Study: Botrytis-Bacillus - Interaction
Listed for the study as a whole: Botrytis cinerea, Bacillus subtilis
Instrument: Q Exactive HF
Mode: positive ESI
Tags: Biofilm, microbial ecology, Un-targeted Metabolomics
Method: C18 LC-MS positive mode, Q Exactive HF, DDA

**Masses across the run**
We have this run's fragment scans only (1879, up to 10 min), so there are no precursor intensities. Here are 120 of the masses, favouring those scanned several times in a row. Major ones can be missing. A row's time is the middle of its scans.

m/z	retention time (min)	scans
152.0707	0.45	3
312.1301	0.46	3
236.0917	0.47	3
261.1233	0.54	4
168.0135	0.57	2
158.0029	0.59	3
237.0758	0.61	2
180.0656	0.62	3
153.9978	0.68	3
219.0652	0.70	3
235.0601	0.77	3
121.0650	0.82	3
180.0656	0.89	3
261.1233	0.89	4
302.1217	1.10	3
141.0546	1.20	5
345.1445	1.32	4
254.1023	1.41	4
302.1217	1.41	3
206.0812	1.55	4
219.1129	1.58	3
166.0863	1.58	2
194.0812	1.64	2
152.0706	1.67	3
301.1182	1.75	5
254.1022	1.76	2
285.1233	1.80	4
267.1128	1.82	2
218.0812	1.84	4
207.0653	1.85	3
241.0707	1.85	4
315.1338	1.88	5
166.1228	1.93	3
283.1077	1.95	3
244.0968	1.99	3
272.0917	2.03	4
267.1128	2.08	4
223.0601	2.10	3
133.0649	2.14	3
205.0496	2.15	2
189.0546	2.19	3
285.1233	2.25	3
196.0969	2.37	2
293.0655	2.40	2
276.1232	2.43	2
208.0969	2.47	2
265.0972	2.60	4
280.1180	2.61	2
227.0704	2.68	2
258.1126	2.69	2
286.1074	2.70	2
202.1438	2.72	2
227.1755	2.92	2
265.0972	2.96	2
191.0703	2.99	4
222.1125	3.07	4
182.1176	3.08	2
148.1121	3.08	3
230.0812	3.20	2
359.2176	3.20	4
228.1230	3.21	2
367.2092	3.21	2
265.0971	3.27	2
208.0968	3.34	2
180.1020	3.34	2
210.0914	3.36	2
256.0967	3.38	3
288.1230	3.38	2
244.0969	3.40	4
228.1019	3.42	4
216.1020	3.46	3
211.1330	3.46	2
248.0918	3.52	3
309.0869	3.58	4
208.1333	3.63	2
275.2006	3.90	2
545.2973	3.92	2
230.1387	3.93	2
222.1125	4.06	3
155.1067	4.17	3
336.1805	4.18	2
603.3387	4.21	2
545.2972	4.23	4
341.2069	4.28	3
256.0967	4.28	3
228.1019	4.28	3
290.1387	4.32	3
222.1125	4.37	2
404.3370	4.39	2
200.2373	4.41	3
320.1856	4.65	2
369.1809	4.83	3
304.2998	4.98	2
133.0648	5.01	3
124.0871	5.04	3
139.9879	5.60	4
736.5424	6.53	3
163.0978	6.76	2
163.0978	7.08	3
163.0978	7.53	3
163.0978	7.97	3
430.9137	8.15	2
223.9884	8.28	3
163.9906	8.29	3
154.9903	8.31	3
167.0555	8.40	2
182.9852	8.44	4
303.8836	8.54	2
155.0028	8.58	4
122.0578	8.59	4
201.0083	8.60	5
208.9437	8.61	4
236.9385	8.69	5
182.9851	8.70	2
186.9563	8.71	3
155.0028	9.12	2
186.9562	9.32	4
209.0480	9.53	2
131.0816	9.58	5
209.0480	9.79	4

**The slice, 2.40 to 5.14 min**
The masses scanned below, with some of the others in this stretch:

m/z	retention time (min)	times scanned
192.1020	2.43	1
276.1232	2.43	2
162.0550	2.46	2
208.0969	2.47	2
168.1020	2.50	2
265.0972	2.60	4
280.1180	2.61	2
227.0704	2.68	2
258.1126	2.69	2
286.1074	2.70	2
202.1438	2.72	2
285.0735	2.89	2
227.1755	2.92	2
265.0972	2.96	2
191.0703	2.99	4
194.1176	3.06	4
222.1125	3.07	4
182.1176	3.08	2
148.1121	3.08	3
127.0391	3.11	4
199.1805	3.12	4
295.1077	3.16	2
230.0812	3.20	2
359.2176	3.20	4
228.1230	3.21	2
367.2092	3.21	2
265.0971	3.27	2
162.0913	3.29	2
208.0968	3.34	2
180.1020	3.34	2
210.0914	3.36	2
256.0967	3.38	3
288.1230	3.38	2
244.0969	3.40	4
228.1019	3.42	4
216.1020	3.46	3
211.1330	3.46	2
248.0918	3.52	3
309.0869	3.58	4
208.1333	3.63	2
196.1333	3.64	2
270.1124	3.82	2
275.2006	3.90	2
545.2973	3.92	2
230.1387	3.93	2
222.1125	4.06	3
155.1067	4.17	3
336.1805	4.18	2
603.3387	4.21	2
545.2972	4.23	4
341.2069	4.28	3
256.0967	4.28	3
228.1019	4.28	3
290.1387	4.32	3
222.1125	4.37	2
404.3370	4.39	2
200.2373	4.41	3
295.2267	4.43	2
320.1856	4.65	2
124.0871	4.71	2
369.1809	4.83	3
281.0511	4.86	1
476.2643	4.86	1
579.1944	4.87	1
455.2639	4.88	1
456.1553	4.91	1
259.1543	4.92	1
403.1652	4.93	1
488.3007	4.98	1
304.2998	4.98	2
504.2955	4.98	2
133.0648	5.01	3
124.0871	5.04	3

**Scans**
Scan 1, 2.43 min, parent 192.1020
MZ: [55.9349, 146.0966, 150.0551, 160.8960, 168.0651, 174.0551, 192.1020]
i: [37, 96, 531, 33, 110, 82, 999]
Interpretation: The ion is C11H14NO2+. Estimated probability 0.99.
Peak assignments:
- 146.0966: C10H12N+ (CH2O2 lost)
- 150.0551: C8H8NO2+ (C3H6 lost)
- 192.1020: precursor

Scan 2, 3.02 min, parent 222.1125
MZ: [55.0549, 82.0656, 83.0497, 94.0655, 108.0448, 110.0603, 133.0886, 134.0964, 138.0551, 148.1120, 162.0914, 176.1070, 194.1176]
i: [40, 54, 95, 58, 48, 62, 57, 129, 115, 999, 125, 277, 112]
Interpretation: Ion C12H16NO3+, likely [M+H]+ of C12H15NO3; structure open. Estimated probability 0.92.
Peak assignments:
- 55.0549: C4H7+ (C8H9NO3 lost)
- 82.0656: C5H8N+ (C7H8O3 lost)
- 83.0497: C5H7O+ (C7H9NO2 lost)
- 94.0655: C6H8N+ (C6H8O3 lost)
- 108.0448: C6H6NO+ (C6H10O2 lost)
- 110.0603: C6H8NO+ (C6H8O2 lost)
- 134.0964: C9H12N+ (C3H4O3 lost)
- 138.0551: C7H8NO2+ (C5H8O lost)
- 148.1120: C10H14N+ (C2H2O3 lost)
- 162.0914: C10H12NO+ (C2H4O2 lost)
- 176.1070: C11H14NO+ (CH2O2 lost)
- 194.1176: C11H16NO2+ (CO lost)
Ranked candidates for C12H15NO3 [M+H]+:
- CCC(C)C1C(=O)OCc2ccc(C=O)n21, p=0.15
- CC(C)CC1C(=O)OCc2ccc(C=O)n21, p=0.12
- Cc1ccc(C=O)n1C1C(=O)OC(C)C1C (in silico), p=0.03
- other, p=0.70

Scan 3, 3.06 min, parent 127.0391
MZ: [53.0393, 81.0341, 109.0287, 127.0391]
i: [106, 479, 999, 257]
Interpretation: The ion is C6H7O3+. Estimated probability 1.00.
Peak assignments:
- 53.0393: C4H5+ (C2H2O3 lost)
- 81.0341: C5H5O+ (CH2O2 lost)
- 109.0287: C6H5O2+ (H2O lost)
- 127.0391: precursor

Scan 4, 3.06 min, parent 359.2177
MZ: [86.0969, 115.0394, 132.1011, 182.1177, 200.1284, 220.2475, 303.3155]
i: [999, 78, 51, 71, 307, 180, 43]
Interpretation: Ion C17H31N2O6+, likely [M+H]+ of C17H30N2O6; structure open. Estimated probability 0.98. Likely class: Carboxylic acids and derivatives.
Peak assignments:
- 86.0969: C5H12N+
- 115.0394: C5H7O3+
- 182.1177: C10H16NO2+ (C7H15NO4 lost)
- 200.1284: C10H18NO3+ (C7H13NO3 lost)
Ranked candidates for C17H30N2O6 [M+H]+:
- CCC(C)C(NC(=O)C(NC(=O)CCCC(=O)O)C(C)CC)C(=O)O (in silico), p=0.12
- other, p=0.88

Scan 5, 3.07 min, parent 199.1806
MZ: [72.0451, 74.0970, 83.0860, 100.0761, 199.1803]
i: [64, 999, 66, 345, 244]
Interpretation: Ion C11H23N2O+, likely [M+H]+ of C11H22N2O; structure open. Estimated probability 0.96. Likely class: Organic carbonic acids and derivatives.
Peak assignments:
- 72.0451: C3H6NO+ (C8H17N lost)
- 74.0970: C4H12N+ (C7H11NO lost)
- 83.0860: C6H11+ (C5H12N2O lost)
- 100.0761: C5H10NO+ (C6H13N lost)
- 199.1803: precursor
Ranked candidates for C11H22N2O [M+H]+:
- 3-cyclohexyl-1,1-diethylurea, CCN(CC)C(=O)NC1CCCCC1, p=0.20
- other, p=0.80

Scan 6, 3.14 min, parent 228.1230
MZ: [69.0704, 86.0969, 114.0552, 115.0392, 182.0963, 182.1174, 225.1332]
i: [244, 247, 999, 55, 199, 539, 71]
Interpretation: The ion is C11H18NO4+. Estimated probability 1.00. Likely class: Carboxylic acids and derivatives.
Peak assignments:
- 69.0704: C5H9+ (C6H9NO4 lost)
- 86.0969: C5H12N+ (C6H6O4 lost)
- 114.0552: C5H8NO2+ (C6H10O2 lost)
- 115.0392: C5H7O3+ (C6H11NO lost)
- 182.1174: C10H16NO2+ (CH2O2 lost)
Ranked candidates:
- CCC(C)C(C(=O)O)N1C(=O)CC(C)C1=O as [M+H]+, p=0.06
- CCC(C)C(NC(=O)C(C)CC(=O)O)C(=O)O as [M+H-H2O]+ (in silico), p=0.04
- other, p=0.90

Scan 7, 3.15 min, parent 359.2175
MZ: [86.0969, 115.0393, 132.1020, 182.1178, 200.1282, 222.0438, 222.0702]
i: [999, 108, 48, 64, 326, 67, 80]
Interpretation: Ion C17H31N2O6+, likely [M+H]+ of C17H30N2O6; structure open. Estimated probability 0.99. Likely class: Carboxylic acids and derivatives.
Peak assignments:
- 86.0969: C5H12N+
- 115.0393: C5H7O3+
- 132.1020: C6H14NO2+
- 182.1178: C10H16NO2+ (C7H15NO4 lost)
- 200.1282: C10H18NO3+ (C7H13NO3 lost)
Ranked candidates for C17H30N2O6 [M+H]+:
- CCC(C)C(NC(=O)C(NC(=O)CCCC(=O)O)C(C)CC)C(=O)O (in silico), p=0.12
- other, p=0.88

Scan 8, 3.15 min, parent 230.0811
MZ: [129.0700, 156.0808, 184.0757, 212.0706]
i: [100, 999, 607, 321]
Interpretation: C13H12NO3+ fits the precursor's mass; [M+H]+ of C13H11NO3. Structure not assigned.
Peak assignments:
- 129.0700: C10H9+ (C3H3NO3 lost)
- 156.0808: C11H10N+ (C2H2O3 lost)
- 184.0757: C12H10NO+ (CH2O2 lost)
- 212.0706: C13H10NO2+ (H2O lost)

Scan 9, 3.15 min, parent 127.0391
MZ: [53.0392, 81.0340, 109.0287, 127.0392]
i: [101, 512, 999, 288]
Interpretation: The ion is C6H7O3+. Estimated probability 1.00.
Peak assignments:
- 53.0392: C4H5+ (C2H2O3 lost)
- 81.0340: C5H5O+ (CH2O2 lost)
- 109.0287: C6H5O2+ (H2O lost)
- 127.0392: precursor

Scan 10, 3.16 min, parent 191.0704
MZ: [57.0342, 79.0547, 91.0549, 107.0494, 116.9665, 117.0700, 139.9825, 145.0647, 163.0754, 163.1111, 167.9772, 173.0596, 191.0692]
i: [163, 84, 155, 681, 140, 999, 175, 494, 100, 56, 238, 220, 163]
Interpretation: The ion is C11H11O3+. Estimated probability 1.00.
Peak assignments:
- 57.0342: C3H5O+ (C8H6O2 lost)
- 79.0547: C6H7+ (C5H4O3 lost)
- 91.0549: C7H7+ (C4H4O3 lost)
- 107.0494: C7H7O+ (C4H4O2 lost)
- 117.0700: C9H9+ (C2H2O3 lost)
- 145.0647: C10H9O+ (CH2O2 lost)
- 163.0754: C10H11O2+ (CO lost)
- 173.0596: C11H9O2+ (H2O lost)
- 191.0692: precursor

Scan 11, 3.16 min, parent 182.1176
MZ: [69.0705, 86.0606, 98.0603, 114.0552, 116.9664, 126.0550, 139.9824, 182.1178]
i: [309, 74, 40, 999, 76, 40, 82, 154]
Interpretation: The ion is C10H16NO2+. Estimated probability 1.00.
Peak assignments:
- 69.0705: C5H9+ (C5H7NO2 lost)
- 86.0606: C4H8NO+ (C6H8O lost)
- 98.0603: C5H8NO+ (C5H8O lost)
- 114.0552: C5H8NO2+ (C5H8 lost)
- 126.0550: C6H8NO2+ (C4H8 lost)
- 182.1178: precursor
Ranked candidates for C10H15NO2 [M+H]+:
- 3-methyl-1-(3-methylbut-2-enyl)pyrrolidine-2,5-dione, CC(C)=CCN1C(=O)CC(C)C1=O, p=0.13
- 3-methyl-1-pent-2-enylpyrrolidine-2,5-dione, CCC=CCN1C(=O)CC(C)C1=O, p=0.07
- 1-pent-4-enylpiperidine-2,6-dione, C=CCCCN1C(=O)CCCC1=O, p=0.05
- other, p=0.75

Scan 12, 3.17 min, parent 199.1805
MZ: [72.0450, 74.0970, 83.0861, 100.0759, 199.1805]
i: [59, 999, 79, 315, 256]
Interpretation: Ion C11H23N2O+, likely [M+H]+ of C11H22N2O; structure open. Estimated probability 0.96. Likely class: Organic carbonic acids and derivatives.
Peak assignments:
- 72.0450: C3H6NO+ (C8H17N lost)
- 74.0970: C4H12N+ (C7H11NO lost)
- 83.0861: C6H11+ (C5H12N2O lost)
- 100.0759: C5H10NO+ (C6H13N lost)
- 199.1805: precursor
Ranked candidates for C11H22N2O [M+H]+:
- 3-cyclohexyl-1,1-diethylurea, CCN(CC)C(=O)NC1CCCCC1, p=0.20
- other, p=0.80

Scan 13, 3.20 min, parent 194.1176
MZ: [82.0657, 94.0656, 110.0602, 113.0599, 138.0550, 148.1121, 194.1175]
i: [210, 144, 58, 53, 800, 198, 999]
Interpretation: The ion is C11H16NO2+. May be an in-source fragment. Estimated probability 1.00.
Peak assignments:
- 82.0657: C5H8N+ (C6H8O2 lost)
- 94.0656: C6H8N+ (C5H8O2 lost)
- 110.0602: C6H8NO+ (C5H8O lost)
- 113.0599: C6H9O2+ (C5H7N lost)
- 138.0550: C7H8NO2+ (C4H8 lost)
- 148.1121: C10H14N+ (CH2O2 lost)
- 194.1175: precursor

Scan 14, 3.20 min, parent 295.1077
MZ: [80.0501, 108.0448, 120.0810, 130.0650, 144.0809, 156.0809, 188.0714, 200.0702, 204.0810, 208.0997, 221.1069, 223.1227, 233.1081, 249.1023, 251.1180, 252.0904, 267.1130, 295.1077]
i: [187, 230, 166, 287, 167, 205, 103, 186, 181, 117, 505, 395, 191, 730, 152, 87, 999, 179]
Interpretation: Ion C17H15N2O3+, likely [M+H]+ of C17H14N2O3; structure open. Estimated probability 0.97.
Peak assignments:
- 80.0501: C5H6N+
- 108.0448: C6H6NO+ (C11H9NO2 lost)
- 120.0810: C8H10N+ (C9H5NO3 lost)
- 130.0650: C9H8N+ (C8H7NO3 lost)
- 144.0809: C10H10N+ (C7H5NO3 lost)
- 156.0809: C11H10N+ (C6H5NO3 lost)
- 188.0714: C11H10NO2+ (C6H5NO lost)
- 200.0702: C12H10NO2+ (C5H5NO lost)
- 204.0810: C15H10N+ (C2H5NO3 lost)
- 208.0997: C14H12N2+•
- 221.1069: C15H13N2+ (C2H2O3 lost)
- 223.1227: C15H15N2+ (C2O3 lost)
- 233.1081: C16H13N2+ (CH2O3 lost)
- 249.1023: C16H13N2O+ (CH2O2 lost)
- 251.1180: C16H15N2O+ (CO2 lost)
- 267.1130: C16H15N2O2+ (CO lost)
- 295.1077: precursor
Ranked candidates for C17H14N2O3 [M+H]+:
- O=Cc1ccc2n1C(Cc1c[nH]c3ccccc13)C(=O)OC2, p=0.10
- O=Cc1ccc2n1C(C(=O)O)Cc1c([nH]c3ccccc13)C2 (in silico), p=0.04
- other, p=0.86

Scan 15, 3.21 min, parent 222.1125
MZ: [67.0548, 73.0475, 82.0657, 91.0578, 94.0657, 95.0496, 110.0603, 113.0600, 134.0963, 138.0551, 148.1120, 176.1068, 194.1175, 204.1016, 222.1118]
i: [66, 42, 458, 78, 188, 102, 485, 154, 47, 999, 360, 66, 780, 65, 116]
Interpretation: Ion C12H16NO3+, likely [M+H]+ of C12H15NO3; structure open. Estimated probability 0.80.
Peak assignments:
- 67.0548: C5H7+ (C7H9NO3 lost)
- 82.0657: C5H8N+ (C7H8O3 lost)
- 94.0657: C6H8N+ (C6H8O3 lost)
- 95.0496: C6H7O+ (C6H9NO2 lost)
- 110.0603: C6H8NO+ (C6H8O2 lost)
- 113.0600: C6H9O2+ (C6H7NO lost)
- 134.0963: C9H12N+ (C3H4O3 lost)
- 138.0551: C7H8NO2+ (C5H8O lost)
- 148.1120: C10H14N+ (C2H2O3 lost)
- 176.1068: C11H14NO+ (CH2O2 lost)
- 194.1175: C11H16NO2+ (CO lost)
- 204.1016: C12H14NO2+ (H2O lost)
- 222.1118: precursor
Ranked candidates for C12H15NO3 [M+H]+:
- CCC(C)C1C(=O)OCc2ccc(C=O)n21, p=0.31
- Cc1ccc(C=O)n1C1C(=O)OC(C)C1C (in silico), p=0.03
- other, p=0.66

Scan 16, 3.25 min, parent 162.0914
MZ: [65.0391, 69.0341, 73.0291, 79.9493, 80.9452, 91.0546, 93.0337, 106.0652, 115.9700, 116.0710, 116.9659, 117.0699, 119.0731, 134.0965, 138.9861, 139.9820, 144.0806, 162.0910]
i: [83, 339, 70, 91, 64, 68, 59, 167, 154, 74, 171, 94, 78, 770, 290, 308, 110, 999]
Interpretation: The ion is C10H12NO+. Estimated probability 0.97.
Peak assignments:
- 65.0391: C5H5+ (C5H7NO lost)
- 69.0341: C4H5O+ (C6H7N lost)
- 91.0546: C7H7+ (C3H5NO lost)
- 93.0337: C6H5O+ (C4H7N lost)
- 106.0652: C7H8N+ (C3H4O lost)
- 117.0699: C9H9+ (CH3NO lost)
- 119.0731: C8H9N+•
- 134.0965: C9H12N+ (CO lost)
- 144.0806: C10H10N+ (H2O lost)
- 162.0910: precursor
Ranked candidates for C10H11NO [M+H]+:
- 2-methyl-N-phenylprop-2-enamide, C=C(C)C(=O)Nc1ccccc1, p=0.10
- other, p=0.90

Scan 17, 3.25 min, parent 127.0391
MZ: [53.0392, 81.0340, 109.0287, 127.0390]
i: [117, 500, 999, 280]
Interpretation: The ion is C6H7O3+. Estimated probability 1.00.
Peak assignments:
- 53.0392: C4H5+ (C2H2O3 lost)
- 81.0340: C5H5O+ (CH2O2 lost)
- 109.0287: C6H5O2+ (H2O lost)
- 127.0390: precursor

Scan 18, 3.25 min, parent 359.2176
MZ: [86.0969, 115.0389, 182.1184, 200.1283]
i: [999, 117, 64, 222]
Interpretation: Ion C17H31N2O6+, likely [M+H]+ of C17H30N2O6; structure open. Estimated probability 0.99. Likely class: Carboxylic acids and derivatives.
Peak assignments:
- 86.0969: C5H12N+
- 115.0389: C5H7O3+
- 182.1184: C10H16NO2+ (C7H15NO4 lost)
- 200.1283: C10H18NO3+ (C7H13NO3 lost)
Ranked candidates for C17H30N2O6 [M+H]+:
- CCC(C)C(NC(=O)C(NC(=O)CCCC(=O)O)C(C)CC)C(=O)O (in silico), p=0.12
- other, p=0.88

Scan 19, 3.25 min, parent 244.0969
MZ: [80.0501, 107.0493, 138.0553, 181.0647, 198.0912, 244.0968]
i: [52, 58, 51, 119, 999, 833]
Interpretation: The ion is C14H14NO3+. Estimated probability 1.00.
Peak assignments:
- 80.0501: C5H6N+ (C9H8O3 lost)
- 107.0493: C7H7O+ (C7H7NO2 lost)
- 138.0553: C7H8NO2+ (C7H6O lost)
- 181.0647: C13H9O+ (CH5NO2 lost)
- 198.0912: C13H12NO+ (CH2O2 lost)
- 244.0968: precursor

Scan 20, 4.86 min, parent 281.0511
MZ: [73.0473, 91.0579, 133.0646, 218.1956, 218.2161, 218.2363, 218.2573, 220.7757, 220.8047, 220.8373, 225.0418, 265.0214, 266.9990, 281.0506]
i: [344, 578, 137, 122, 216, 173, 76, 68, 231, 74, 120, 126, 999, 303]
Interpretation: Reads as siloxane background ion. Estimated probability 0.95.

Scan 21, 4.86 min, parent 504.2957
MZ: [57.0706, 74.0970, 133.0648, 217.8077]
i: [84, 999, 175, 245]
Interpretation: Ranked ion formulas (unconfirmed): C28H42NO7+ 0.55. If C28H42NO7+: fragment formulas: 133.0648 C9H9O+, 57.0706 C4H9+.

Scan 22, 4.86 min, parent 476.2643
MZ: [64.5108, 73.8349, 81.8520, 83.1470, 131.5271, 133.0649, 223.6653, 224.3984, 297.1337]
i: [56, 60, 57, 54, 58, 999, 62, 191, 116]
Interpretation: The ion is C26H38NO7+. Estimated probability 0.94.
Peak assignments:
- 133.0649: C9H9O+
- 297.1337: C15H21O6+ (C11H17NO lost)

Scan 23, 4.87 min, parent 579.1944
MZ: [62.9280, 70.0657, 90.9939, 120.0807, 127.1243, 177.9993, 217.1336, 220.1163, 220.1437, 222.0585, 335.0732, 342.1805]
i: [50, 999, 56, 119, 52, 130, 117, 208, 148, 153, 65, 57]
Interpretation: Ion C26H35N4O7S2+, likely [M+H]+ of C26H34N4O7S2; structure open. Estimated probability 0.73.
Peak assignments:
- 70.0657: C4H8N+
- 120.0807: C8H10N+
- 217.1336: C13H17N2O+
- 220.1163: C13H18NS+
- 222.0585: C11H12NO2S+
- 335.0732: C12H19N2O5S2+

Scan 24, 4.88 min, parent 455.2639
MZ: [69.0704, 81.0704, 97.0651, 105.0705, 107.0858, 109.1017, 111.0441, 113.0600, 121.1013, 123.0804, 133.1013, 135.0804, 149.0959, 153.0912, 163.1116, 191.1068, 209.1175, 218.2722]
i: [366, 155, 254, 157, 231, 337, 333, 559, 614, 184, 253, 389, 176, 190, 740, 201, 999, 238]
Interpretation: Ion C24H39O8+, likely [M+H]+ of C24H38O8; structure open. Estimated probability 0.77.
Peak assignments:
- 69.0704: C5H9+
- 81.0704: C6H9+
- 97.0651: C6H9O+
- 105.0705: C8H9+
- 107.0858: C8H11+
- 109.1017: C8H13+
- 111.0441: C6H7O2+
- 113.0600: C6H9O2+
- 121.1013: C9H13+
- 123.0804: C8H11O+
- 133.1013: C10H13+
- 135.0804: C9H11O+
- 149.0959: C10H13O+
- 153.0912: C9H13O2+
- 163.1116: C11H15O+
- 191.1068: C12H15O2+
- 209.1175: C12H17O3+
Ranked candidates:
- Botcinin b, CCCCCCC(O)C=CC(=O)OC1C(C)OC2(C)C(OC(C)=O)C(C)C(=O)OC2C1C as [M+H]+, p=0.11
- CCCCCCC(O)C=CC(=O)OC1C(C)C(O)C2(C)OC1(C)C1(C)OC(=O)C(C)C2O1 as [M+H]+, p=0.06
- 3-O-acetylhomobotcinolide, CCCCCCC(O)C=CC(=O)OC1C(C)OC(=O)C(C)C(OC(C)=O)C(C)(O)C(O)C1C as [M+H-H2O]+, p=0.04
- other, p=0.79

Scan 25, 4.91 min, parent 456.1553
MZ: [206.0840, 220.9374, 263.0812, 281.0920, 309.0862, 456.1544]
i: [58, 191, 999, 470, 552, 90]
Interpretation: Ion C26H22N3O5+, likely [M+H]+ of C26H21N3O5; structure open. Estimated probability 0.89.
Peak assignments:
- 263.0812: C16H11N2O2+ (C10H11NO3 lost)
- 281.0920: C16H13N2O3+ (C10H9NO2 lost)
- 456.1544: precursor
Ranked candidates for C26H21N3O5 [M+H]+:
- O=C(NC(Cc1ccccc1)C(=O)O)c1cc2c([nH]c3ccccc32)c(-c2ccc(CO)o2)n1 (in silico), p=0.21
- other, p=0.79

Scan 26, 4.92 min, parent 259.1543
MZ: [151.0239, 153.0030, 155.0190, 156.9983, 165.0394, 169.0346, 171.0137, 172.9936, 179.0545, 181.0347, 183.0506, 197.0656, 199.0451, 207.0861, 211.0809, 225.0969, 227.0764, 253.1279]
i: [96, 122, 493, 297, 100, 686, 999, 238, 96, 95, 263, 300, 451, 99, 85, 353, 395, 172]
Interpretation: Tentative composition C13H23O5+. Another ion of the same compound would help confirm this. Much of the strong signal is not assigned to this ion.

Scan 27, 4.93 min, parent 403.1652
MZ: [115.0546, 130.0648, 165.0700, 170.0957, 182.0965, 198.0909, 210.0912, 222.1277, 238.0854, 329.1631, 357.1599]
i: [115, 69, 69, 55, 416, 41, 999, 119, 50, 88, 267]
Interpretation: Ion C24H23N2O4+, likely [M+H]+ of C24H22N2O4; structure open. Estimated probability 0.86. Likely class: Carboxylic acids and derivatives.
Peak assignments:
- 115.0546: C9H7+
- 130.0648: C9H8N+
- 165.0700: C13H9+
- 182.0965: C13H12N+
- 198.0909: C13H12NO+
- 210.0912: C14H12NO+ (C10H11NO3 lost)
- 222.1277: C16H16N+ (C8H7NO4 lost)
- 357.1599: C23H21N2O2+ (CH2O2 lost)

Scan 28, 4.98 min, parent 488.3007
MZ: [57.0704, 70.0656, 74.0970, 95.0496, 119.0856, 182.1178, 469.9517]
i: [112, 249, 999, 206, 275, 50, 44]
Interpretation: Ranked ion formulas (unconfirmed): C28H42NO6+ 0.87. If C28H42NO6+: assigned ions: 182.1178 C10H16NO2+, 119.0856 C9H11+, 95.0496 C6H7O+, 74.0970 C4H12N+, 70.0656 C4H8N+, 57.0704 C4H9+.

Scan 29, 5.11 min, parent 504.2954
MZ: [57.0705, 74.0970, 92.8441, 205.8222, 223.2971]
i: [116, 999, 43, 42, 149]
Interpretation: Tentative composition C28H42NO7+. This scan alone may not settle the call. Estimated probability 0.70.
Peak assignments:
- 57.0705: C4H9+
- 74.0970: C4H12N+

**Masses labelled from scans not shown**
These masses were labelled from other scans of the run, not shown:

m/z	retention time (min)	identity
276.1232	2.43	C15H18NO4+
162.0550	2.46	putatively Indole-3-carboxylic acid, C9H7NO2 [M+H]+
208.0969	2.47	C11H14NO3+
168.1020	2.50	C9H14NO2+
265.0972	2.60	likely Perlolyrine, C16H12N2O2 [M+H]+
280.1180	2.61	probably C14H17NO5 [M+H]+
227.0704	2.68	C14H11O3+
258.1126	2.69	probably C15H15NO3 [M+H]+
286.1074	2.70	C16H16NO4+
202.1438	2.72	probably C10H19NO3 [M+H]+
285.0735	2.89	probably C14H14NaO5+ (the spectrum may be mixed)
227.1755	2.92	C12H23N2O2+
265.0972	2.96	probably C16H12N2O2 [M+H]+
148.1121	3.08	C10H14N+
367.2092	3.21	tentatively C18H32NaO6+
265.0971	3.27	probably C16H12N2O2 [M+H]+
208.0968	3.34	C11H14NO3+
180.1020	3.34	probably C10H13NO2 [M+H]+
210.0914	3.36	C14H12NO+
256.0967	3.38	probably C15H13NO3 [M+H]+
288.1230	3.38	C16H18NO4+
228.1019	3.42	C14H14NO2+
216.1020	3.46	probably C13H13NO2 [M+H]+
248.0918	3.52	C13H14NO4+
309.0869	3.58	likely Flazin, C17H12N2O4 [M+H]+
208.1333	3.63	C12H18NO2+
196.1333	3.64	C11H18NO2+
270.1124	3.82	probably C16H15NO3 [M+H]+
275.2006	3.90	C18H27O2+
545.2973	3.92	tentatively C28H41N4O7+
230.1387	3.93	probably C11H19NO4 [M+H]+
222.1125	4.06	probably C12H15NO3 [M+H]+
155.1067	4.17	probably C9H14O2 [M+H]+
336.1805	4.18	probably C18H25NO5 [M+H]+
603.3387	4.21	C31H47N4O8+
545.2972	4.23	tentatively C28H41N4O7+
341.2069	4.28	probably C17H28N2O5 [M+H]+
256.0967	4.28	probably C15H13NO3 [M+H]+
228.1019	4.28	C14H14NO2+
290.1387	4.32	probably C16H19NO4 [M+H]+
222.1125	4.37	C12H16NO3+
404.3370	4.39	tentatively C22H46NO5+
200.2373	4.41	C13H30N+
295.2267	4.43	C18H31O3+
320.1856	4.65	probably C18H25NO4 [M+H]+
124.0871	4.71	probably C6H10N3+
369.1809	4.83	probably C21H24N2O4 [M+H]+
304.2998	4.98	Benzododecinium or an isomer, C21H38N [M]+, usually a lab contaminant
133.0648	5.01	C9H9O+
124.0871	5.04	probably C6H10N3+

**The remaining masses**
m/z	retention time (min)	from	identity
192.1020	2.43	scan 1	C11H14NO2+
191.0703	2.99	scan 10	C11H11O3+
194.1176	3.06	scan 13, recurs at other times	C11H16NO2+ (perhaps background, or a peak's tail)
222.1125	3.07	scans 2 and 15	probably C12H15NO3 [M+H]+
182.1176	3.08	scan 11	C10H16NO2+
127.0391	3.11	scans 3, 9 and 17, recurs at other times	C6H7O3+ (perhaps background, or a peak's tail)
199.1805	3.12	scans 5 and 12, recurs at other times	probably C11H22N2O [M+H]+ (perhaps background, or a peak's tail)
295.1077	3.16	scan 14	probably C17H14N2O3 [M+H]+
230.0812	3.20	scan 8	probably C13H11NO3 [M+H]+
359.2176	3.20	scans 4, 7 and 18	probably C17H30N2O6 [M+H]+
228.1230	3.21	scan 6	C11H18NO4+
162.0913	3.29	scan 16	C10H12NO+
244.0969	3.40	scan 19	C14H14NO3+
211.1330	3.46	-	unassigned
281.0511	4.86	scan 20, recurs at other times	probably a siloxane background ion (perhaps background, or a peak's tail)
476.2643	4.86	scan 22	C26H38NO7+
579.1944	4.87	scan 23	probably C26H34N4O7S2 [M+H]+
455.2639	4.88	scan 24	probably C24H38O8 [M+H]+
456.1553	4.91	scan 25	probably C26H21N3O5 [M+H]+
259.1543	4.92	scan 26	tentatively C13H23O5+ (the spectrum may be mixed)
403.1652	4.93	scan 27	probably C24H22N2O4 [M+H]+
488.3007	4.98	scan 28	unassigned
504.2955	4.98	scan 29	tentatively C28H42NO7+